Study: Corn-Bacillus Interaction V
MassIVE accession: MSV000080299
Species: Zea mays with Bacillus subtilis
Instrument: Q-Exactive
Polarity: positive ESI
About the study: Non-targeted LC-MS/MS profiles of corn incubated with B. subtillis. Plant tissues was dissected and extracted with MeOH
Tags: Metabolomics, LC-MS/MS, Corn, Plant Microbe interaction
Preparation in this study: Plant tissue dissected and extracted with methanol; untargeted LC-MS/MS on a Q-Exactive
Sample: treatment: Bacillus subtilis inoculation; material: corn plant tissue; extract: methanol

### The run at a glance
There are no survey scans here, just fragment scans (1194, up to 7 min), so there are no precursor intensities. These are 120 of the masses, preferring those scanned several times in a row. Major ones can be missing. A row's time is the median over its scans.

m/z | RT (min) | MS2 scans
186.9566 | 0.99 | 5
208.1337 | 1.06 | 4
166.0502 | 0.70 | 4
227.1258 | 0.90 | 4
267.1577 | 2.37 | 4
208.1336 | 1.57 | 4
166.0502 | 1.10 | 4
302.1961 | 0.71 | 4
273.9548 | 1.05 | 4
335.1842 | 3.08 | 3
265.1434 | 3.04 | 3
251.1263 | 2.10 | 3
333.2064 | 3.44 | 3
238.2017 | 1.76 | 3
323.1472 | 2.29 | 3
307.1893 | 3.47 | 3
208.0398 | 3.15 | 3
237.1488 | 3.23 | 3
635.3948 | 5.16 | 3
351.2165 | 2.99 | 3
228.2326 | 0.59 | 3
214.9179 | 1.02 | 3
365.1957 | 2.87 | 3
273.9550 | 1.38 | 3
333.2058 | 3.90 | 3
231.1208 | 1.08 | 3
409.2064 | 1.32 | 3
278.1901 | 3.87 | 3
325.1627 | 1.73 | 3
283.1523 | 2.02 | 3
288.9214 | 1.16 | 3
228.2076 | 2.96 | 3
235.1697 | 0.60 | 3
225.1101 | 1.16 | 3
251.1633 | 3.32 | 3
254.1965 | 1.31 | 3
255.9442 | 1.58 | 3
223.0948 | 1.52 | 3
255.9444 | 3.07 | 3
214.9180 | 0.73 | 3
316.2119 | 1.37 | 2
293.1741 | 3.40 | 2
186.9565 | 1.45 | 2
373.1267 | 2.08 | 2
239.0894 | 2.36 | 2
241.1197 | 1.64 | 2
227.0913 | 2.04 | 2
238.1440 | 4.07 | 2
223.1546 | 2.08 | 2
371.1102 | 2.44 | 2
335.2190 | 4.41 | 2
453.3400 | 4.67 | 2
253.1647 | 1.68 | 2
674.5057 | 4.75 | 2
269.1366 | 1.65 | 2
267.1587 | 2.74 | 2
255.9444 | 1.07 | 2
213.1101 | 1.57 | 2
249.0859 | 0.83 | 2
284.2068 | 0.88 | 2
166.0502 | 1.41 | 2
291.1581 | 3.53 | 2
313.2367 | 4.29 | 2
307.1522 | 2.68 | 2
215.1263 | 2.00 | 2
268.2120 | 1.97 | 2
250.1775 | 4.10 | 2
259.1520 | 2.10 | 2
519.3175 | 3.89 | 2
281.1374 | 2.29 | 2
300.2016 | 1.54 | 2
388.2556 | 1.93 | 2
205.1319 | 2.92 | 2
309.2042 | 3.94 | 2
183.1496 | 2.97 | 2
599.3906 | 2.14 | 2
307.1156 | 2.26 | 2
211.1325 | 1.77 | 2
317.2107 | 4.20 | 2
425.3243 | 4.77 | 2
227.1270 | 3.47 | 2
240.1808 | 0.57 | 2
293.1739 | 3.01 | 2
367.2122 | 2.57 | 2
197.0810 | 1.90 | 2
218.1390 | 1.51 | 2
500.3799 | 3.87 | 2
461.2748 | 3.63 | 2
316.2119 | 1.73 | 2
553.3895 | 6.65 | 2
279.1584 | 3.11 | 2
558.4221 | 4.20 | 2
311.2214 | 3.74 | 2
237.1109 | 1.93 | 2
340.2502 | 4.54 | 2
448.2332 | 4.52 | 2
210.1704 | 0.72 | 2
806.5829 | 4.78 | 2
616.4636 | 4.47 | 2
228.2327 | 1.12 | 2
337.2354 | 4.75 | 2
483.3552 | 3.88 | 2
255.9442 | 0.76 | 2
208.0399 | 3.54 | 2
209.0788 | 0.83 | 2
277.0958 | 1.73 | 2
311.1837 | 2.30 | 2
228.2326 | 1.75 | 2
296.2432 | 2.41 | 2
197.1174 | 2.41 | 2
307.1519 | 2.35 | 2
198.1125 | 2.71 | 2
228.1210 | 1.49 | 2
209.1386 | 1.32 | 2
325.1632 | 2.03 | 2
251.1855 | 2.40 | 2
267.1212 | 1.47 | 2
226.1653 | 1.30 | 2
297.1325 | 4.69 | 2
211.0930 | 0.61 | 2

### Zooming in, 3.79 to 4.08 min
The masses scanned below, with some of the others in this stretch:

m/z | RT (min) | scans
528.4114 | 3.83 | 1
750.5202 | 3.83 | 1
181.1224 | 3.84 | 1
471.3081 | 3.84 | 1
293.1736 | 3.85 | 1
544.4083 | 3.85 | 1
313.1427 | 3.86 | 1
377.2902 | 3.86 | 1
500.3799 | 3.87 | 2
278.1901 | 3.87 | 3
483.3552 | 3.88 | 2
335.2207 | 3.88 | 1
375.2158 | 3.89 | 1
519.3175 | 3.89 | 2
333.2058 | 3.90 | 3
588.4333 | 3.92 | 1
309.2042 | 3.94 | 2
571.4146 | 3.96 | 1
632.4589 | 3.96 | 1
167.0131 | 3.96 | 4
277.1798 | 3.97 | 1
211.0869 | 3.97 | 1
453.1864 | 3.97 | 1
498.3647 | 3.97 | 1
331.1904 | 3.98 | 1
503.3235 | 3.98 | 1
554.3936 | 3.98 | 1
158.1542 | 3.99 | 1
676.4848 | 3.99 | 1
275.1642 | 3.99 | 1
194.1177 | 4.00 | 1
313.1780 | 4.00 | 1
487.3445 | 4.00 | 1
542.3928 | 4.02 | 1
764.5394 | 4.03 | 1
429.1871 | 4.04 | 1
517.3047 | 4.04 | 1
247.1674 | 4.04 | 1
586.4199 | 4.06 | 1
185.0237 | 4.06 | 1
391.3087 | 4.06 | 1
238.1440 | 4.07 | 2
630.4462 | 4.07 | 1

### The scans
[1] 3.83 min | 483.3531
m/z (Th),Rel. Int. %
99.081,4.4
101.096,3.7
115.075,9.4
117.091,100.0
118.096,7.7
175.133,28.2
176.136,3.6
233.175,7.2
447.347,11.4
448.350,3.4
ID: Tentatively PPG (8), CC(O)COC(C)COC(C)COC(C)COC(C)COC(C)COC(C)COC(C)CO (C24H50O9, [M+H]+).
Peak formulas, by exact mass: 99.081 = C6H11O+; 115.075 = C6H11O2+; 117.091 = C6H13O2+; 175.133 = C9H19O3+; 233.175 = C12H25O4+
Structure candidates for C24H50O9 [M+H]+, most likely first: PPG (8), CC(O)COC(C)COC(C)COC(C)COC(C)COC(C)COC(C)COC(C)CO (0.62); CC(O)COC(C)COC(C)COC(C)COCC(C)OCC(C)OCC(C)OCC(C)O (0.06); OCCCOCCCOCCCOCCCOCCCOCCCOCCCOCCCO (0.06); something else (0.26)

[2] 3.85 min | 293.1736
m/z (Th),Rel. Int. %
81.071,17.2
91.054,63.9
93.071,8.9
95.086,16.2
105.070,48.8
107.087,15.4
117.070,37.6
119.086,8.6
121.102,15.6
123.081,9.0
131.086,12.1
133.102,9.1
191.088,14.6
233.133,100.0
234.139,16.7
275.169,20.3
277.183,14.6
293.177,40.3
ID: Ion formula probably C17H25O4+. This ion alone may not settle the call.
Peak formulas, by exact mass: 81.071 = C6H9+; 91.054 = C7H7+; 93.071 = C7H9+; 95.086 = C7H11+; 105.070 = C8H9+; 107.087 = C8H11+; 117.070 = C9H9+; 119.086 = C9H11+; 121.102 = C9H13+; 123.081 = C8H11O+; 131.086 = C10H11+; 133.102 = C10H13+; 293.177 = precursor

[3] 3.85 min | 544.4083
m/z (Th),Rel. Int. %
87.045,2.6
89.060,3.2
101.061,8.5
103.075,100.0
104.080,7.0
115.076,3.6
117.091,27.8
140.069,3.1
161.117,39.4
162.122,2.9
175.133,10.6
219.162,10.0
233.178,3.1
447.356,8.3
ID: Likely formula C26H54O10 ([M+NH4]+, ion C26H58NO10+).
Peak formulas, by exact mass: 101.061 = C5H9O2+; 103.075 = C5H11O2+; 117.091 = C6H13O2+; 161.117 = C8H17O3+; 175.133 = C9H19O3+
Structure candidates for C26H54O10 [M+NH4]+, most likely first: CC(O)COC(C)COC(C)COC(C)COC(C)COC(C)COC(C)COC(C)COCCO (in silico) (0.13); CC(CO)OCC(C)OCC(C)OCC(C)OCC(C)OCC(C)OCC(C)OCC(C)OCCO (in silico) (0.08); something else (0.79)

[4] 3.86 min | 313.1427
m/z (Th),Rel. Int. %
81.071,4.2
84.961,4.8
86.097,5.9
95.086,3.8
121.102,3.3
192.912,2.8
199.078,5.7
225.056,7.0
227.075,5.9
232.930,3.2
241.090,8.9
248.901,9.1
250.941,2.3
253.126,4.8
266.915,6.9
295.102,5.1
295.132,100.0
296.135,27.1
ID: Ion formula probably C19H21O4+. This scan alone may not settle the call.
Peak formulas, by exact mass: 81.071 = C6H9+; 225.056 = C14H9O3+ (loss of C5H12O); 295.132 = C19H19O3+ (loss of H2O)

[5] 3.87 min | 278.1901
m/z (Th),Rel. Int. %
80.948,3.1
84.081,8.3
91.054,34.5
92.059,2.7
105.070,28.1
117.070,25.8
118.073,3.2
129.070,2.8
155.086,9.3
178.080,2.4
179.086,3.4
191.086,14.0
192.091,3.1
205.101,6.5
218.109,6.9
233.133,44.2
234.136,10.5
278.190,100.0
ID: Composition C20H24N+; not identified further.
Peak formulas, by exact mass: 84.081 = C5H10N+; 91.054 = C7H7+; 105.070 = C8H9+; 117.070 = C9H9+; 129.070 = C10H9+; 155.086 = C12H11+; 179.086 = C14H11+ (loss of C6H13N); 191.086 = C15H11+ (loss of C5H13N); 205.101 = C16H13+ (loss of C4H11N); 233.133 = C18H17+ (loss of C2H7N); 278.190 = precursor

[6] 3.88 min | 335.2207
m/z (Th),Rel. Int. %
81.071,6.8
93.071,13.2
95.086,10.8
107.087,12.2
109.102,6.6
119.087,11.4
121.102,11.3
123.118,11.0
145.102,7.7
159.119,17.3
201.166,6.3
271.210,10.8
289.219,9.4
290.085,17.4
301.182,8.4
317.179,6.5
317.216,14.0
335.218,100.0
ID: By mass alone: 145.102 C11H13+, 121.102 C9H13+, 119.087 C9H11+, 109.102 C8H13+, 107.087 C8H11+, 95.086 C7H11+, 93.071 C7H9+, 81.071 C6H9+. No confident formula. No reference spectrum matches.

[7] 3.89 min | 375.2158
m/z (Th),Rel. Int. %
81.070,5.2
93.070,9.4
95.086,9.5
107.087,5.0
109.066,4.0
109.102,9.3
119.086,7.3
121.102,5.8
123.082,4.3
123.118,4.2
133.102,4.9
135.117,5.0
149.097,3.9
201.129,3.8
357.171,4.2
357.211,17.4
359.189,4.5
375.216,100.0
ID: Ion formula probably C20H32NaO5+.
Peak formulas, by exact mass: 81.070 = C6H9+; 93.070 = C7H9+; 95.086 = C7H11+; 107.087 = C8H11+; 109.066 = C7H9O+; 109.102 = C8H13+; 119.086 = C9H11+; 121.102 = C9H13+; 123.082 = C8H11O+; 123.118 = C9H15+; 133.102 = C10H13+; 135.117 = C10H15+; 375.216 = precursor

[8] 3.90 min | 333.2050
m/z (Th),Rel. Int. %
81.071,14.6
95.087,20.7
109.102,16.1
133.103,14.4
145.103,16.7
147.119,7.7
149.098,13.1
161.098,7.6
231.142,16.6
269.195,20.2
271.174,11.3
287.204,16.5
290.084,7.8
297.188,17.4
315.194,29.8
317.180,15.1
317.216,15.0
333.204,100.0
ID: Ion formula probably C20H29O4+. This scan alone may not settle the call.

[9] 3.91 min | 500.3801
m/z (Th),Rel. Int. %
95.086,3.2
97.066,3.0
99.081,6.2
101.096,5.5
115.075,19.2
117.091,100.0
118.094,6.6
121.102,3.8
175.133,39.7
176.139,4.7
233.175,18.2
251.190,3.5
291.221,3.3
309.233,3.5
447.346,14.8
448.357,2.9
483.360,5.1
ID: Elutes with scan 1, and together they fit one molecule, C24H50O9, as [M+H]+ there and [M+NH4]+ here. Likely PPG (8), CC(O)COC(C)COC(C)COC(C)COC(C)COC(C)COC(C)COC(C)CO (C24H50O9, [M+NH4]+). Likely class: Organooxygen compounds.
Peak formulas, by exact mass: 99.081 = C6H11O+; 101.096 = C6H13O+; 115.075 = C6H11O2+; 117.091 = C6H13O2+; 175.133 = C9H19O3+; 233.175 = C12H25O4+
Structure candidates for C24H50O9 [M+NH4]+, most likely first: PPG (8), CC(O)COC(C)COC(C)COC(C)COC(C)COC(C)COC(C)COC(C)CO (0.76); OCCCOCCCOCCCOCCCOCCCOCCCOCCCOCCCO (0.05); CC(O)COC(C)COC(C)COC(C)COCC(C)OCC(C)OCC(C)OCC(C)O (0.04); something else (0.15)

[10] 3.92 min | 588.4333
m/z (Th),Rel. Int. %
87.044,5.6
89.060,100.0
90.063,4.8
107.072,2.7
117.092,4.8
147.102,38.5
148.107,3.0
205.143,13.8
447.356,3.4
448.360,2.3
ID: Likely formula C28H58O11 ([M+NH4]+, ion C28H62NO11+). Likely class: Organooxygen compounds.
Peak formulas, by exact mass: 87.044 = C4H7O2+; 89.060 = C4H9O2+; 147.102 = C7H15O3+; 205.143 = C10H21O4+
Structure candidates for C28H58O11 [M+NH4]+, most likely first: CC(CO)OCC(C)OCC(C)OCC(C)OCC(C)OCC(C)OCC(C)OCC(C)OCCOCCO (in silico) (0.19); CC(O)COC(C)COC(C)COC(C)COC(C)COC(C)COC(C)COC(C)COCCOCCO (in silico) (0.03); something else (0.78)

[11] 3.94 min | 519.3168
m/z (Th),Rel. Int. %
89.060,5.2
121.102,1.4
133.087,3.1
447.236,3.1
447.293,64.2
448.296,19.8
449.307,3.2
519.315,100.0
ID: Likely formula C24H48O10 ([M+Na]+, ion C24H48NaO10+). This scan alone may not settle the call.
Peak formulas, by exact mass: 89.060 = C4H9O2+; 519.315 = precursor
Structure candidates for C24H48O10 [M+Na]+, most likely first: CCCCCCCOCCOCCOCCOCCOCCOCCOCCOCCC(=O)O (0.47); CC(O)COC(C)COC(C)COC(C)COC(C)COC(C)COC(C)COCCC(=O)O (0.03); something else (0.50)

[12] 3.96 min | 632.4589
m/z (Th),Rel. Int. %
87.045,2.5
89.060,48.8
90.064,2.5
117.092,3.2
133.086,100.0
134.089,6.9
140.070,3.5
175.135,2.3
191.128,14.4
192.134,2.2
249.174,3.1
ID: Likely formula C30H62O12 ([M+NH4]+, ion C30H66NO12+). Likely class: Organooxygen compounds.
Peak formulas, by exact mass: 89.060 = C4H9O2+; 133.086 = C6H13O3+; 191.128 = C9H19O4+
Structure candidates for C30H62O12 [M+NH4]+, most likely first: CC(CO)OCC(C)OCC(C)OCC(C)OCC(C)OCC(C)OCC(C)OCC(C)OCCOCCOCCO (in silico) (0.10); something else (0.90)

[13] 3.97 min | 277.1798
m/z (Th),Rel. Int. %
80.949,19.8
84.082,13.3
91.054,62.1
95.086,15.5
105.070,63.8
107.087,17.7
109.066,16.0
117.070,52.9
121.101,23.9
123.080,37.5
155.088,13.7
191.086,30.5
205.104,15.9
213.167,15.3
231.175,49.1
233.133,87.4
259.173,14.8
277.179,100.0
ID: Mass differences fit CH2O2 to 231.175. By mass alone: 121.101 C9H13+, 117.070 C9H9+, 109.066 C7H9O+, 107.087 C8H11+, 105.070 C8H9+, 95.086 C7H11+, 91.054 C7H7+, 84.082 C5H10N+. No confident formula. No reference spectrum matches.

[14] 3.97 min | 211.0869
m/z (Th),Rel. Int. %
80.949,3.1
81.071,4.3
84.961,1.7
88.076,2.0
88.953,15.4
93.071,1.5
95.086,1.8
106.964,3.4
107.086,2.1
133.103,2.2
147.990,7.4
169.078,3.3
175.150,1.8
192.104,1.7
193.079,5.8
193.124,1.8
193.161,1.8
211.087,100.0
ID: Ion formula probably C13H11N2O+. The call may need more than this one scan.

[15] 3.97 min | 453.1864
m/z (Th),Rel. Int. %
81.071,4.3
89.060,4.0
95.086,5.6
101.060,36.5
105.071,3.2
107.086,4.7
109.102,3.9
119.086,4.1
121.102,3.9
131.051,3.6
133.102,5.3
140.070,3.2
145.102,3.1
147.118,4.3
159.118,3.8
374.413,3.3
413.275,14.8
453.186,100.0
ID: Ion formula probably C25H28F2NaO4+.
Peak formulas, by exact mass: 81.071 = C6H9+; 95.086 = C7H11+; 101.060 = C5H9O2+; 109.102 = C8H13+; 131.051 = C6H8FO2+; 147.118 = C8H16FO+; 159.118 = C9H16FO+; 453.186 = precursor

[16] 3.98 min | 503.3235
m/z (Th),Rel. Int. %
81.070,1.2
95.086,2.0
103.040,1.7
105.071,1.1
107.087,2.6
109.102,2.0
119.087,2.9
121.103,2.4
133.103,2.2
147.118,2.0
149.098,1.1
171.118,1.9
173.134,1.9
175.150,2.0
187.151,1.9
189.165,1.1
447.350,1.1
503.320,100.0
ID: Composition C24H48NaO9+; not identified further. This ion alone may not settle the call.

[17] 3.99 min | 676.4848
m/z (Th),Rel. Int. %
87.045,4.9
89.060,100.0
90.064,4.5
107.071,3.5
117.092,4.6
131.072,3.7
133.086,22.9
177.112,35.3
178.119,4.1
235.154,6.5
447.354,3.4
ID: Tentatively CCCCCCCCOCCOCCOCCOCCOCCOCCOCCOCCOCCOCCOCCOCCO (C32H66O13, [M+NH4]+). Likely class: Organooxygen compounds.
Peak formulas, by exact mass: 87.045 = C4H7O2+; 89.060 = C4H9O2+; 133.086 = C6H13O3+; 177.112 = C8H17O4+; 235.154 = C11H23O5+
Structure candidates for C32H66O13 [M+NH4]+, most likely first: CCCCCCCCOCCOCCOCCOCCOCCOCCOCCOCCOCCOCCOCCOCCO (0.69); something else (0.31)

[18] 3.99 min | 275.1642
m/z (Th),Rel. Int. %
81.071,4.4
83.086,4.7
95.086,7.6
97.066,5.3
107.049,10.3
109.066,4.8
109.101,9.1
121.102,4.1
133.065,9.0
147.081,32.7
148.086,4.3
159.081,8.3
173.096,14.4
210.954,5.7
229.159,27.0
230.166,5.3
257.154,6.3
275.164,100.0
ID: Tentatively Podocarpic acid, CC1(C(=O)O)CCCC2(C)c3cc(O)ccc3CCC12 (C17H22O3, [M+H]+).
Peak formulas, by exact mass: 81.071 = C6H9+; 83.086 = C6H11+; 95.086 = C7H11+; 97.066 = C6H9O+; 107.049 = C7H7O+; 109.066 = C7H9O+; 109.101 = C8H13+; 121.102 = C9H13+; 133.065 = C9H9O+; 147.081 = C10H11O+; 159.081 = C11H11O+; 173.096 = C12H13O+; 229.159 = C16H21O+ (loss of CH2O2); 257.154 = C17H21O2+ (loss of H2O); 275.164 = precursor
Structure candidates for C17H22O3 [M+H]+, most likely first: Podocarpic acid, CC1(C(=O)O)CCCC2(C)c3cc(O)ccc3CCC12 (0.53); 13-Hydroxy-8,11,13-podocarpatrien-18-oic acid, CC1(C(=O)O)CCCC2(C)c3ccc(O)cc3CCC12 (0.16); something else (0.31)

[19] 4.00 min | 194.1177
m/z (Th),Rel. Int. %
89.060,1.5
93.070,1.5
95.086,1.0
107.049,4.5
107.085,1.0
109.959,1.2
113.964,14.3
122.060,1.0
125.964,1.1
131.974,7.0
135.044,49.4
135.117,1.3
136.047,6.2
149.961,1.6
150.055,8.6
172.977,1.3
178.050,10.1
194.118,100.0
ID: Likely formula C11H15NO2 ([M+H]+, ion C11H16NO2+).
Peak formulas, by exact mass: 107.049 = C7H7O+ (loss of C4H9NO); 135.044 = C8H7O2+ (loss of C3H9N); 150.055 = C8H8NO2+ (loss of C3H8); 194.118 = precursor

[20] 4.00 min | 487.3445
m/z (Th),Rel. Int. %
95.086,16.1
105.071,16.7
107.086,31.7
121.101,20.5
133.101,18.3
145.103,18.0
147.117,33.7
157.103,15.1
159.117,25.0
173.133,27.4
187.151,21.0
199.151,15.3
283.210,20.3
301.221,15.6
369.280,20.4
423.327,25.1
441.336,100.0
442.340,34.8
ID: Mass differences fit CH2O2 to 441.336, CH2O2 + H2O to 423.327. By mass alone: 173.133 C13H17+, 159.117 C12H15+, 147.117 C11H15+, 133.101 C10H13+, 121.101 C9H13+, 107.086 C8H11+, 105.071 C8H9+, 95.086 C7H11+. No confident formula. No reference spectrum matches.

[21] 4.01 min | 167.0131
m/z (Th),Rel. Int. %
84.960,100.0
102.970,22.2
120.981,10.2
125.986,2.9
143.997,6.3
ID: Likely inorganic or metal-containing ion.

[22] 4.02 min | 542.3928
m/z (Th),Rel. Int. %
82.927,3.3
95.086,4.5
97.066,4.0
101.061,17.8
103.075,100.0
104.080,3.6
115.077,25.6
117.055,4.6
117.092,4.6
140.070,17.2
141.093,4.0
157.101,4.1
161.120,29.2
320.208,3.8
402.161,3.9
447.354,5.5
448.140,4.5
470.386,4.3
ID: By mass alone: 115.077 C6H11O2+, 101.061 C5H9O2+. No confident formula. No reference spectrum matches.

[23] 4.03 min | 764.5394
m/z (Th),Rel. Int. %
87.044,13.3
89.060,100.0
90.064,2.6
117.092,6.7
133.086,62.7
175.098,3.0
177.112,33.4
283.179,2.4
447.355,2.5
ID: Ion formula probably C36H78NO15+. Likely class: Organooxygen compounds.
Peak formulas, by exact mass: 87.044 = C4H7O2+; 89.060 = C4H9O2+; 117.092 = C6H13O2+; 133.086 = C6H13O3+; 177.112 = C8H17O4+
Structure candidates for C36H74O15 [M+NH4]+, most likely first: CCCCCCCCOCCOCCOCCOCCOCCOCCOCCOCCOCCOCCOCCOCCOCCOCCO (0.43); something else (0.57)

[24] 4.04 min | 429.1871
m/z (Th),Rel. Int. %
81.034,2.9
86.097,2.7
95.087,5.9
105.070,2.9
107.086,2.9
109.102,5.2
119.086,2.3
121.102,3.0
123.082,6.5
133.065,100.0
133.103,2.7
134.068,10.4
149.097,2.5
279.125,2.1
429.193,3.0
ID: Ion formula probably C24H29O7+.
Peak formulas, by exact mass: 95.087 = C7H11+; 109.102 = C8H13+; 123.082 = C8H11O+; 133.065 = C9H9O+; 429.193 = precursor

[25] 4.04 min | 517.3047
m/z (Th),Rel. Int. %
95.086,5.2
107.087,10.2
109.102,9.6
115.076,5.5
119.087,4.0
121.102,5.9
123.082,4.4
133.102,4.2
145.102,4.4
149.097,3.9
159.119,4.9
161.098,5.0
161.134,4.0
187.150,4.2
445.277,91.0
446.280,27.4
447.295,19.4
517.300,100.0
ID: By mass alone: 121.102 C9H13+, 115.076 C6H11O2+, 109.102 C8H13+, 107.087 C8H11+, 95.086 C7H11+. No confident formula. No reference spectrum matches.

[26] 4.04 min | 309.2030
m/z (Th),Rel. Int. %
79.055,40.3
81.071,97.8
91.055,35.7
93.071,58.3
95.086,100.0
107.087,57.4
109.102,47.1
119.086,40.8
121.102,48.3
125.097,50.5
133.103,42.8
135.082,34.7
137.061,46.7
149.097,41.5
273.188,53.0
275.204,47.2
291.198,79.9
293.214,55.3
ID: By mass alone: 149.097 C10H13O+, 125.097 C8H13O+, 109.102 C8H13+, 107.087 C8H11+, 95.086 C7H11+, 93.071 C7H9+, 91.055 C7H7+, 81.071 C6H9+, 79.055 C6H7+. No confident formula. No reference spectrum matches.

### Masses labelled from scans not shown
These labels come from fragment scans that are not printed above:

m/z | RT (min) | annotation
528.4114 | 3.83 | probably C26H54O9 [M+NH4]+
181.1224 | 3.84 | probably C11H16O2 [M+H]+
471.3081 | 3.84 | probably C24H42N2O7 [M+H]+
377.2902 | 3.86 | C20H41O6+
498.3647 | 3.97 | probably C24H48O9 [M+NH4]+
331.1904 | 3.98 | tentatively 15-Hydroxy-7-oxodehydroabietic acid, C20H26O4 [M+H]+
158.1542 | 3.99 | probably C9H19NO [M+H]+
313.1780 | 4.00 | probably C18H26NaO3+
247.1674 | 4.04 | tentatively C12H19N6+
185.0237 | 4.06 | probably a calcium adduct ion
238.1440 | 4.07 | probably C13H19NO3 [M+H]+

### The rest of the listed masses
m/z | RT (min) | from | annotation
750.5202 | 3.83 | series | likely an ethoxylated polymer, in a series with steps of C2H4O
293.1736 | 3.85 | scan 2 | tentatively C17H25O4+
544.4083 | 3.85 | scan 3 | probably C26H54O10 [M+NH4]+, in a PEG-type series, so probably a contaminant
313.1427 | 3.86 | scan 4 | tentatively C19H21O4+
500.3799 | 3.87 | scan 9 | likely PPG (8), C24H50O9 [M+NH4]+, usually a lab contaminant
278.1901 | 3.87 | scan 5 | C20H24N+
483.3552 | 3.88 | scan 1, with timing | probably [M+H]+ of the molecule that gives 500.3799 (likely PPG (8)), usually a lab contaminant
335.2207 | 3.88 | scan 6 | unknown
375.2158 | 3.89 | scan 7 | tentatively C20H32NaO5+
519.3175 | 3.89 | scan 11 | probably C24H48O10 [M+Na]+
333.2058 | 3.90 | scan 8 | tentatively C20H29O4+
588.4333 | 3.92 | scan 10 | probably C28H58O11 [M+NH4]+, in a PEG-type series, so probably a contaminant
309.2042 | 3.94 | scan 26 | unknown
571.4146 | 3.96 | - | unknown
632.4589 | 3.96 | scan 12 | probably C30H62O12 [M+NH4]+, in a PEG-type series, so probably a contaminant
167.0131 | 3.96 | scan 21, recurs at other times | probably an inorganic or metal-containing ion (perhaps background, or a peak's tail)
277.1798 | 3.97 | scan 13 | unknown
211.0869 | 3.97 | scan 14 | tentatively C13H11N2O+
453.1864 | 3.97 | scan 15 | tentatively C25H28F2NaO4+
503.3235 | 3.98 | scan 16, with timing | probably [M+Na]+ of the molecule that gives 498.3647 (C24H48O9)
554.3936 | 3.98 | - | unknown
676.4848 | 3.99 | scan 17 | tentatively CCCCCCCCOCCOCCOCCOCCOCCOCCOCCOCCOCCOCCOCCOCCO, C32H66O13 [M+NH4]+, usually a lab contaminant
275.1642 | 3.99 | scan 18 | tentatively Podocarpic acid, C17H22O3 [M+H]+
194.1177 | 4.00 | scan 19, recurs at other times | probably C11H15NO2 [M+H]+ (perhaps background, or a peak's tail)
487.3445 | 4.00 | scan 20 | unknown
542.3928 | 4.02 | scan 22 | unknown
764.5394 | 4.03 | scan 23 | tentatively C36H78NO15+
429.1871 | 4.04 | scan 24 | tentatively C24H29O7+
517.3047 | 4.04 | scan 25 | unknown
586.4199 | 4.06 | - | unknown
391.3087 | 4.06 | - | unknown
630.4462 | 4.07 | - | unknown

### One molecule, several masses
- At 3.87 min, 2 masses probably come from one molecule, likely PPG (8) (C24H50O9), usually a lab contaminant: 500.3799 [M+NH4]+ and 483.3552 [M+H]+.
- At 3.97 min, 2 masses probably come from one molecule, C24H48O9: 498.3647 [M+NH4]+ and 503.3235 [M+Na]+.